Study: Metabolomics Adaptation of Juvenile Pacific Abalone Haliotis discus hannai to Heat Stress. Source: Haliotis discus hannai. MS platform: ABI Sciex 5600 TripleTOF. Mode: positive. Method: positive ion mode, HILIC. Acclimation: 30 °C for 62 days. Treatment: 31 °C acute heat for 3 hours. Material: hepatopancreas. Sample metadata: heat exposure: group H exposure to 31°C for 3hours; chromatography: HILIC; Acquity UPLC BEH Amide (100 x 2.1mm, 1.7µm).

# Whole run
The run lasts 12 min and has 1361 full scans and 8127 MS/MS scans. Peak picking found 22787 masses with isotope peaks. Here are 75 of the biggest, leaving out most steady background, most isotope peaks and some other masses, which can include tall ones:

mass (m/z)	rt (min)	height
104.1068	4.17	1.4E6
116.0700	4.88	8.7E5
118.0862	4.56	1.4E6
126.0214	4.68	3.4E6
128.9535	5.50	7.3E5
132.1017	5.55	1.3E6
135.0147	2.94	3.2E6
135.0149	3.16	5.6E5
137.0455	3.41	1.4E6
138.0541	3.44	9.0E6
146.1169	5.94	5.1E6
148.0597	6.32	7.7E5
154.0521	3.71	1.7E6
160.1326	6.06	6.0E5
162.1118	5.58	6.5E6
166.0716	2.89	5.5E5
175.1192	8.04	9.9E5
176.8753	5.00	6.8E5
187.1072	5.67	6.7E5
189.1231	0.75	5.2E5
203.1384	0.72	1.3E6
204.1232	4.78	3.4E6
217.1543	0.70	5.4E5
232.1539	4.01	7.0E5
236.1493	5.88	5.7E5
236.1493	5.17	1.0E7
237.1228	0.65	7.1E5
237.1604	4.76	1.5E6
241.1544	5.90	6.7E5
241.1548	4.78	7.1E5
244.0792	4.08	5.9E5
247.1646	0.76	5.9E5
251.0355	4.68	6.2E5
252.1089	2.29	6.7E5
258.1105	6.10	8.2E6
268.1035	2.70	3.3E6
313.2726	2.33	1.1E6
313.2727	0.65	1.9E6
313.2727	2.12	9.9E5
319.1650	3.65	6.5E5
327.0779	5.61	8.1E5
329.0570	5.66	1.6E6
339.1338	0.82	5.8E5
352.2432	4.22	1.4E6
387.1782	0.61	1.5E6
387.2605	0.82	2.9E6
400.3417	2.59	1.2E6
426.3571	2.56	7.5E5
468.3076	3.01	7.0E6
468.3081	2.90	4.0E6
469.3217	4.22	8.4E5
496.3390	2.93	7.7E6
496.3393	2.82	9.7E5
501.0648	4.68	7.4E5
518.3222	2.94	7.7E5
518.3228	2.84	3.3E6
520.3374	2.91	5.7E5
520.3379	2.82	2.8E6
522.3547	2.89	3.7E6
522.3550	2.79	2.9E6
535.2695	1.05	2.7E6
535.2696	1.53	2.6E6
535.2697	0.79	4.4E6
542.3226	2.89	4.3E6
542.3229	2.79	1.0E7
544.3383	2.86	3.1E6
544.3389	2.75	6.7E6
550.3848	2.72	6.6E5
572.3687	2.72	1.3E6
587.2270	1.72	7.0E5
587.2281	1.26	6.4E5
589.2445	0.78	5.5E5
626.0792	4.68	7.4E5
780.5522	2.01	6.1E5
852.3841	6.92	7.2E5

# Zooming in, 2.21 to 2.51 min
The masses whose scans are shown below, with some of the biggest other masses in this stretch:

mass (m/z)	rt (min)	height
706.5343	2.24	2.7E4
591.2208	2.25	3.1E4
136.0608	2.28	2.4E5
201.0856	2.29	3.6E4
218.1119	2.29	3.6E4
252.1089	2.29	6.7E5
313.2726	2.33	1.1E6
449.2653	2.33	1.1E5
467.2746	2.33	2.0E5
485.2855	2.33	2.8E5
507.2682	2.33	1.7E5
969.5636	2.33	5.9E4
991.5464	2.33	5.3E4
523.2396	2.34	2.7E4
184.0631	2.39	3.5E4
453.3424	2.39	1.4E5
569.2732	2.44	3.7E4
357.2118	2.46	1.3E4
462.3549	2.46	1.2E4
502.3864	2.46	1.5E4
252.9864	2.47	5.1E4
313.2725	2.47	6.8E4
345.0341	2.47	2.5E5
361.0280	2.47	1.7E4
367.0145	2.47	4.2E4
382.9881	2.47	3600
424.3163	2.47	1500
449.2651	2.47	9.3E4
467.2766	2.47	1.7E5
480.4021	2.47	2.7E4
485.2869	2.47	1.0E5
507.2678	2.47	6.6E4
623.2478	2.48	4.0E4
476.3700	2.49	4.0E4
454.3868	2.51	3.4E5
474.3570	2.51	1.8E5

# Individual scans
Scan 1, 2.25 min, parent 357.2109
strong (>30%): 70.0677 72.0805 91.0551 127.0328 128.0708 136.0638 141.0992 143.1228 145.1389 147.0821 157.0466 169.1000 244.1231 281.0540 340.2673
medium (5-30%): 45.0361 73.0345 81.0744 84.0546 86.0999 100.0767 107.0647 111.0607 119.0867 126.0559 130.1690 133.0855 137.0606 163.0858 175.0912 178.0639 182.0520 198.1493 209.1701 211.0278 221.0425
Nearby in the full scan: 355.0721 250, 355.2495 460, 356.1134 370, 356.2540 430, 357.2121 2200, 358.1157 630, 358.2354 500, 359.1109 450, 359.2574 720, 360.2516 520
The ion is C16H29N4O5+. A better scan would help confirm this. Much of the strong signal is not assigned to this ion.

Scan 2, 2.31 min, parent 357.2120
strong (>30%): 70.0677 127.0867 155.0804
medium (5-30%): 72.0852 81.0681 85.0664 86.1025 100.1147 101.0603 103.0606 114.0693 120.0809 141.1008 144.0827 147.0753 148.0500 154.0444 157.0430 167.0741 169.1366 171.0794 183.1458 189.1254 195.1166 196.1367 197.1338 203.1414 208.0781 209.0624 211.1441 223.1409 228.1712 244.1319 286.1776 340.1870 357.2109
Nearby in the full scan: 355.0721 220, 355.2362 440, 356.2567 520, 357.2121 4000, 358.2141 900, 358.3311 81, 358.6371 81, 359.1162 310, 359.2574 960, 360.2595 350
The ion is C16H29N4O5+. A better scan would help confirm this.

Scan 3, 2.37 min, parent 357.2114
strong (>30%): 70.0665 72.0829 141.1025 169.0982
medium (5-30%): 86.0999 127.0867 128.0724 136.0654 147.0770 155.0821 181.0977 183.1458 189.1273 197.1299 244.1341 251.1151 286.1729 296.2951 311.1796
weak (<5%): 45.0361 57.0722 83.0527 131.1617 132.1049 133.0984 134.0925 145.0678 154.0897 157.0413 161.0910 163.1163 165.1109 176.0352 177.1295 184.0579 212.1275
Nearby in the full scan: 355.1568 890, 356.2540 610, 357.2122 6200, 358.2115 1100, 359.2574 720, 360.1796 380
Likely formula C16H28N4O5 ([M+H]+, ion C16H29N4O5+).
Peak assignments:
70.0665 = C4H8N+
72.0829 = C4H10N+
127.0867 = C6H11N2O+
128.0724 = C6H10NO2+
133.0984 = C5H13N2O2+
134.0925 = C4H12N3O2+
141.1025 = C7H13N2O+
147.0770 = C5H11N2O3+
155.0821 = C7H11N2O2+
157.0413 = C9H5N2O+
169.0982 = C8H13N2O2+ loss of C8H16N2O3
176.0352 = C9H6NO3+
177.1295 = C12H17O+ loss of C4H12N4O4
181.0977 = C9H13N2O2+ loss of C7H16N2O3
197.1299 = C10H17N2O2+ loss of C6H12N2O3
212.1275 = C6H18N3O5+ loss of C10H11N
244.1341 = C15H18NO2+
Structure candidates for C16H28N4O5 [M+H]+, most likely first:
CC(N)C(=O)N1CCCC1C(=O)NC(C(=O)NC(C)C(=O)O)C(C)C (in silico): 0.19
not listed: 0.81

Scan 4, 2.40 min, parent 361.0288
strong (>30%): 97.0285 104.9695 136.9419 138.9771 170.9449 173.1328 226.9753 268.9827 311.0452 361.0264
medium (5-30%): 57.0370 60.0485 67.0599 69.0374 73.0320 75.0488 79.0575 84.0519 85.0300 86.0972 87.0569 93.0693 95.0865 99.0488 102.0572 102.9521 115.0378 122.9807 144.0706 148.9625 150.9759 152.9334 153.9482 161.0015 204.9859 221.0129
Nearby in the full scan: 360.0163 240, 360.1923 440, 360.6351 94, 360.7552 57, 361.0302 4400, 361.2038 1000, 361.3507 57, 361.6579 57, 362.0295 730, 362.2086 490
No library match. No formula scored well. Low-mass fragments fit 102.0572 C4H8NO2+, 95.0865 C7H11+, 87.0569 C3H7N2O+, 86.0972 C5H12N+, 85.0300 C4H5O2+. Often a marker: 86.0972 (leucine or isoleucine immonium); isomers are possible.

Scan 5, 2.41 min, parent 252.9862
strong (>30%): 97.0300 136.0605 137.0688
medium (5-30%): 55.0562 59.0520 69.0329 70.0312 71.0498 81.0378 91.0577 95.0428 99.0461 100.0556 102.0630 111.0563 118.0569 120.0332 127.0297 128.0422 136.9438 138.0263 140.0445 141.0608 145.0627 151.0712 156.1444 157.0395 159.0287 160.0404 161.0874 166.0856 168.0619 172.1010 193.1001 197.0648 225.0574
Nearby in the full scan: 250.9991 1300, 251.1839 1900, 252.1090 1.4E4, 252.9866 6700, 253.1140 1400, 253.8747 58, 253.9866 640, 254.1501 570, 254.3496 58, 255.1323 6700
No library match. No formula scored well.

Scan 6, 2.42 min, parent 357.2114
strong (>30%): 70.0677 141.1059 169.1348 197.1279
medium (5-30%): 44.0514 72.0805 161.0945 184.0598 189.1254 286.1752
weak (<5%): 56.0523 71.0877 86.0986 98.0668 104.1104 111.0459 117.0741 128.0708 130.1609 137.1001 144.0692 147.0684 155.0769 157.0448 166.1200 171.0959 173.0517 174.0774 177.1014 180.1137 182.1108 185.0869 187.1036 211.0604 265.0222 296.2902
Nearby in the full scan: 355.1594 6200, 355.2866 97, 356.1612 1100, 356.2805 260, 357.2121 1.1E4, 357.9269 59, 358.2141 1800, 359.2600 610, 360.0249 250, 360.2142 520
The ion is C16H29N4O5+. A better scan would help confirm this.

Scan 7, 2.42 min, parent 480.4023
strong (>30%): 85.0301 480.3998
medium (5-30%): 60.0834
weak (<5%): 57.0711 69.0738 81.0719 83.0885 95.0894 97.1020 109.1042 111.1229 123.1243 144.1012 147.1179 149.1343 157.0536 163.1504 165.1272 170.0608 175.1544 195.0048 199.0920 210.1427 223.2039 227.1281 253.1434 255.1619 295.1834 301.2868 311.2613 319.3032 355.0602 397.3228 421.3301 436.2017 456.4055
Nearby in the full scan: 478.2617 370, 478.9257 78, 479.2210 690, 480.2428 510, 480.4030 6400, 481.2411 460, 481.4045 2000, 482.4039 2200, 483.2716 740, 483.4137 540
Level 3: CAR 22:2 | C29H53NO4 | [M+H]+.
Peak assignments:
81.0719 = C6H9+
85.0301 = C4H5O2+
97.1020 = C7H13+
311.2613 = C19H35O3+ loss of C10H19NO

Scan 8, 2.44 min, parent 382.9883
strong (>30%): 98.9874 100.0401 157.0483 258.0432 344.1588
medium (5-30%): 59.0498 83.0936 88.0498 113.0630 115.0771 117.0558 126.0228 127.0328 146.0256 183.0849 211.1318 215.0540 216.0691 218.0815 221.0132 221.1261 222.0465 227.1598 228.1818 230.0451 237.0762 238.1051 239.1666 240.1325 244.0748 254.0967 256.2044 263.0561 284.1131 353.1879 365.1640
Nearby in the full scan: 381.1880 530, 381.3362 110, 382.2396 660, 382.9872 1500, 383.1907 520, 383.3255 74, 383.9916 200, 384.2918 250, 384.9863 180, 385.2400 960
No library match. No formula scored well. Low-mass fragments fit 117.0558 C5H9O3+, 100.0401 C4H6NO2+, 59.0498 C3H7O+.

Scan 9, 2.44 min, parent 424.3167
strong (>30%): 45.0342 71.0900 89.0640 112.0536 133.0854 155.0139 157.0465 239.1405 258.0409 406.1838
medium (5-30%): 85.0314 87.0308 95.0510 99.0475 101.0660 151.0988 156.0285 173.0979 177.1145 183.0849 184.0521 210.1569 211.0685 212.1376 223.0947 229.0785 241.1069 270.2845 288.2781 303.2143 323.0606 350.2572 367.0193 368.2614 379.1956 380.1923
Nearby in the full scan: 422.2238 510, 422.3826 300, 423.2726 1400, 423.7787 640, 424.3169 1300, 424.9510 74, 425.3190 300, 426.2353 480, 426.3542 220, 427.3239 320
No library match. No formula scored well. Neutral losses: C4H8 to 368.2614. Low-mass fragments fit 95.0510 C6H7O+, 45.0342 C2H5O+.

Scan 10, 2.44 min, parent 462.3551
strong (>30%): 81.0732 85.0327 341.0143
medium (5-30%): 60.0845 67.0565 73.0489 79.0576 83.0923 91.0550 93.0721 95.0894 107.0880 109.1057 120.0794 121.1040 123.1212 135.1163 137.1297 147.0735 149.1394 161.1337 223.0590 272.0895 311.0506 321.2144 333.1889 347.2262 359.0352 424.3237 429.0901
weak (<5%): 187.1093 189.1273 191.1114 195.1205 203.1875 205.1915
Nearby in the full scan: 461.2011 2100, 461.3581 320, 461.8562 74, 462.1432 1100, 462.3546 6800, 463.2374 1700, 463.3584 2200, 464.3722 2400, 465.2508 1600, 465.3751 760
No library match. No formula scored well. Low-mass fragments fit 149.1394 C5H17N4O+, 107.0880 C8H11+, 93.0721 C7H9+, 91.0550 C7H7+.

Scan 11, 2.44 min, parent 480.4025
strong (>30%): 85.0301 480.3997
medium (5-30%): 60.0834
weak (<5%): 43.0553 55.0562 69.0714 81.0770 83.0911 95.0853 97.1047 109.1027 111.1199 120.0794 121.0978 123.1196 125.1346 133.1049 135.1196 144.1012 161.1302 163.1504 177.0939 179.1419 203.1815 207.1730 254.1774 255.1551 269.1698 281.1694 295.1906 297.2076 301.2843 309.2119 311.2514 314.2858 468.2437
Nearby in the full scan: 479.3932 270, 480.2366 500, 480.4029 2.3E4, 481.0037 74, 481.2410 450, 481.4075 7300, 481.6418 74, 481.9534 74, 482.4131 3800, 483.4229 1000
Fragments are those of a acylcarnitine. Mass fits CAR 22:2, C29H53NO4, as [M+H]+.
Peak assignments:
69.0714 = C5H9+
85.0301 = C4H5O2+
125.1346 = C9H17+

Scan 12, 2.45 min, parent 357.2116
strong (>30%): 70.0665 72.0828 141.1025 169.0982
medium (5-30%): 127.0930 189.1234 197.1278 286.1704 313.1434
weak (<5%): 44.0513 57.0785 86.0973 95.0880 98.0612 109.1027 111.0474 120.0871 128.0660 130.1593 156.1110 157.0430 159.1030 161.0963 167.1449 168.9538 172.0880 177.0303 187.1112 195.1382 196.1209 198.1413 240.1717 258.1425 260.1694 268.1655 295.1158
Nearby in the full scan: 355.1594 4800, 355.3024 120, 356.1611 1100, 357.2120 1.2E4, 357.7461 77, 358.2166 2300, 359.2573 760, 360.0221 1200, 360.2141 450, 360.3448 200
Likely formula C16H28N4O5 ([M+H]+, ion C16H29N4O5+).
Peak assignments:
70.0665 = C4H8N+
72.0828 = C4H10N+
141.1025 = C7H13N2O+
169.0982 = C8H13N2O2+ loss of C8H16N2O3
189.1234 = C8H17N2O3+ loss of C8H12N2O2
197.1278 = C5H17N4O4+ loss of C11H12O
Structure candidates for C16H28N4O5 [M+H]+, most likely first:
CC(N)C(=O)N1CCCC1C(=O)NC(C(=O)NC(C)C(=O)O)C(C)C (in silico): 0.19
not listed: 0.81

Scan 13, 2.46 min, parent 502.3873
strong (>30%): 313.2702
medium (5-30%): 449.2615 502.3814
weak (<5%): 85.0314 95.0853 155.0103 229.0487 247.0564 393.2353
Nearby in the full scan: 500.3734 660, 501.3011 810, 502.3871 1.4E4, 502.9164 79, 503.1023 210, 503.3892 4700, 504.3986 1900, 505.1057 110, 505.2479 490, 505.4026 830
Comes out with scan 7, and together they fit one molecule, C29H53NO4, as [M+H]+ there and [M+Na]+ here. The ion is then C29H53NNaO4+.

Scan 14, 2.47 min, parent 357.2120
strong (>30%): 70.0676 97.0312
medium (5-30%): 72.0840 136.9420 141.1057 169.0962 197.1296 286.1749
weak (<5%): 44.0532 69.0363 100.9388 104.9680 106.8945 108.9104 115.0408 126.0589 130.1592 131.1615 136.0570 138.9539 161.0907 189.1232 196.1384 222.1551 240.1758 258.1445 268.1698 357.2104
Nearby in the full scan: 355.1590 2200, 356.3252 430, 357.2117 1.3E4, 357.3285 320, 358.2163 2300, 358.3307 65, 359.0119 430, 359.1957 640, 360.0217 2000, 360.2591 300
The ion is C16H29N4O5+. A better scan would help confirm this. Much of the strong signal is not assigned to this ion.

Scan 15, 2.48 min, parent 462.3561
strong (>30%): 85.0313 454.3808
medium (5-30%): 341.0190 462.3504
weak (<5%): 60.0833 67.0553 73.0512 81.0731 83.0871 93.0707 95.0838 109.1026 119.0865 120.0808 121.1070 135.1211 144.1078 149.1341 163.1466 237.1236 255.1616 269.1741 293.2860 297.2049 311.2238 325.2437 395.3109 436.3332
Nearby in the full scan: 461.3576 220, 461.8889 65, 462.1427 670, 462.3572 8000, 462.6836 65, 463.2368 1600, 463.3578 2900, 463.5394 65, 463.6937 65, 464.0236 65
Tentative composition C28H48NO4+. A better scan would help confirm this. Much of the strong signal is not assigned to this ion.

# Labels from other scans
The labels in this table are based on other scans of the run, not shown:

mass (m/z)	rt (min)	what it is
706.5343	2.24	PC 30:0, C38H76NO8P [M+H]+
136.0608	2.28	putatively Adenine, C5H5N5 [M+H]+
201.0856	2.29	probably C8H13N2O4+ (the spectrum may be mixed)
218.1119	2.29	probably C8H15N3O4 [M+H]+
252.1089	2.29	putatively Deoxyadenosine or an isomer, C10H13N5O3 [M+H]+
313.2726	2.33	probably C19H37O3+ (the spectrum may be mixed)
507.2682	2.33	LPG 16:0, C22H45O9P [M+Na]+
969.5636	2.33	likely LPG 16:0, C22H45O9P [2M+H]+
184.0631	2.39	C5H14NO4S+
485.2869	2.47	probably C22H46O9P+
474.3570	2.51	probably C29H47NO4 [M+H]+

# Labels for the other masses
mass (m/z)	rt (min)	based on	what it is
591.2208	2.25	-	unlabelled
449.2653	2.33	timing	probably [M+H-2H2O]+ of the molecule that gives 969.5636 (likely LPG 16:0)
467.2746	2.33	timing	probably [M+H-H2O]+ of the molecule that gives 969.5636 (likely LPG 16:0)
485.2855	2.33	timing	probably [M+H]+ of the molecule that gives 507.2682 (LPG 16:0)
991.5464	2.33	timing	probably [2M+Na]+ of the molecule that gives 507.2682 (LPG 16:0)
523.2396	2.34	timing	probably [M+K]+ of the molecule that gives 507.2682 (LPG 16:0)
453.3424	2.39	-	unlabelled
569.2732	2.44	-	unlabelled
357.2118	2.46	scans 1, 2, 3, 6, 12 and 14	probably C16H28N4O5 [M+H]+
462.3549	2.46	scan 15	tentatively C28H48NO4+ (the spectrum may be mixed)
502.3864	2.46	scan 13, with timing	probably [M+Na]+ of the molecule that gives 480.4021 (CAR 22:2)
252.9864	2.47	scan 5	unlabelled
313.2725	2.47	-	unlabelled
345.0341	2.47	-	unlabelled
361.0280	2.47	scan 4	unlabelled
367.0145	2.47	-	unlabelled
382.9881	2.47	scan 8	unlabelled
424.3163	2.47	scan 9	unlabelled
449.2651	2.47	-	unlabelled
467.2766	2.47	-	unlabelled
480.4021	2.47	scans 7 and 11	CAR 22:2, C29H53NO4 [M+H]+
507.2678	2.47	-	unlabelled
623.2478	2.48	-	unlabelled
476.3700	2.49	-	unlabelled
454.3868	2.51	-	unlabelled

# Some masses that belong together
- At 2.33 min, 4 masses probably come from one molecule, LPG 16:0 (C22H45O9P): 507.2682 [M+Na]+, 485.2855 [M+H]+, 523.2396 [M+K]+ and 991.5464 [2M+Na]+.
- At 2.33 min, 3 masses probably come from one molecule, likely LPG 16:0 (C22H45O9P): 969.5636 [2M+H]+, 467.2746 [M+H-H2O]+ and 449.2653 [M+H-2H2O]+.
- At 2.47 min, 2 masses probably come from one molecule, CAR 22:2 (C29H53NO4): 480.4021 [M+H]+ and 502.3864 [M+Na]+.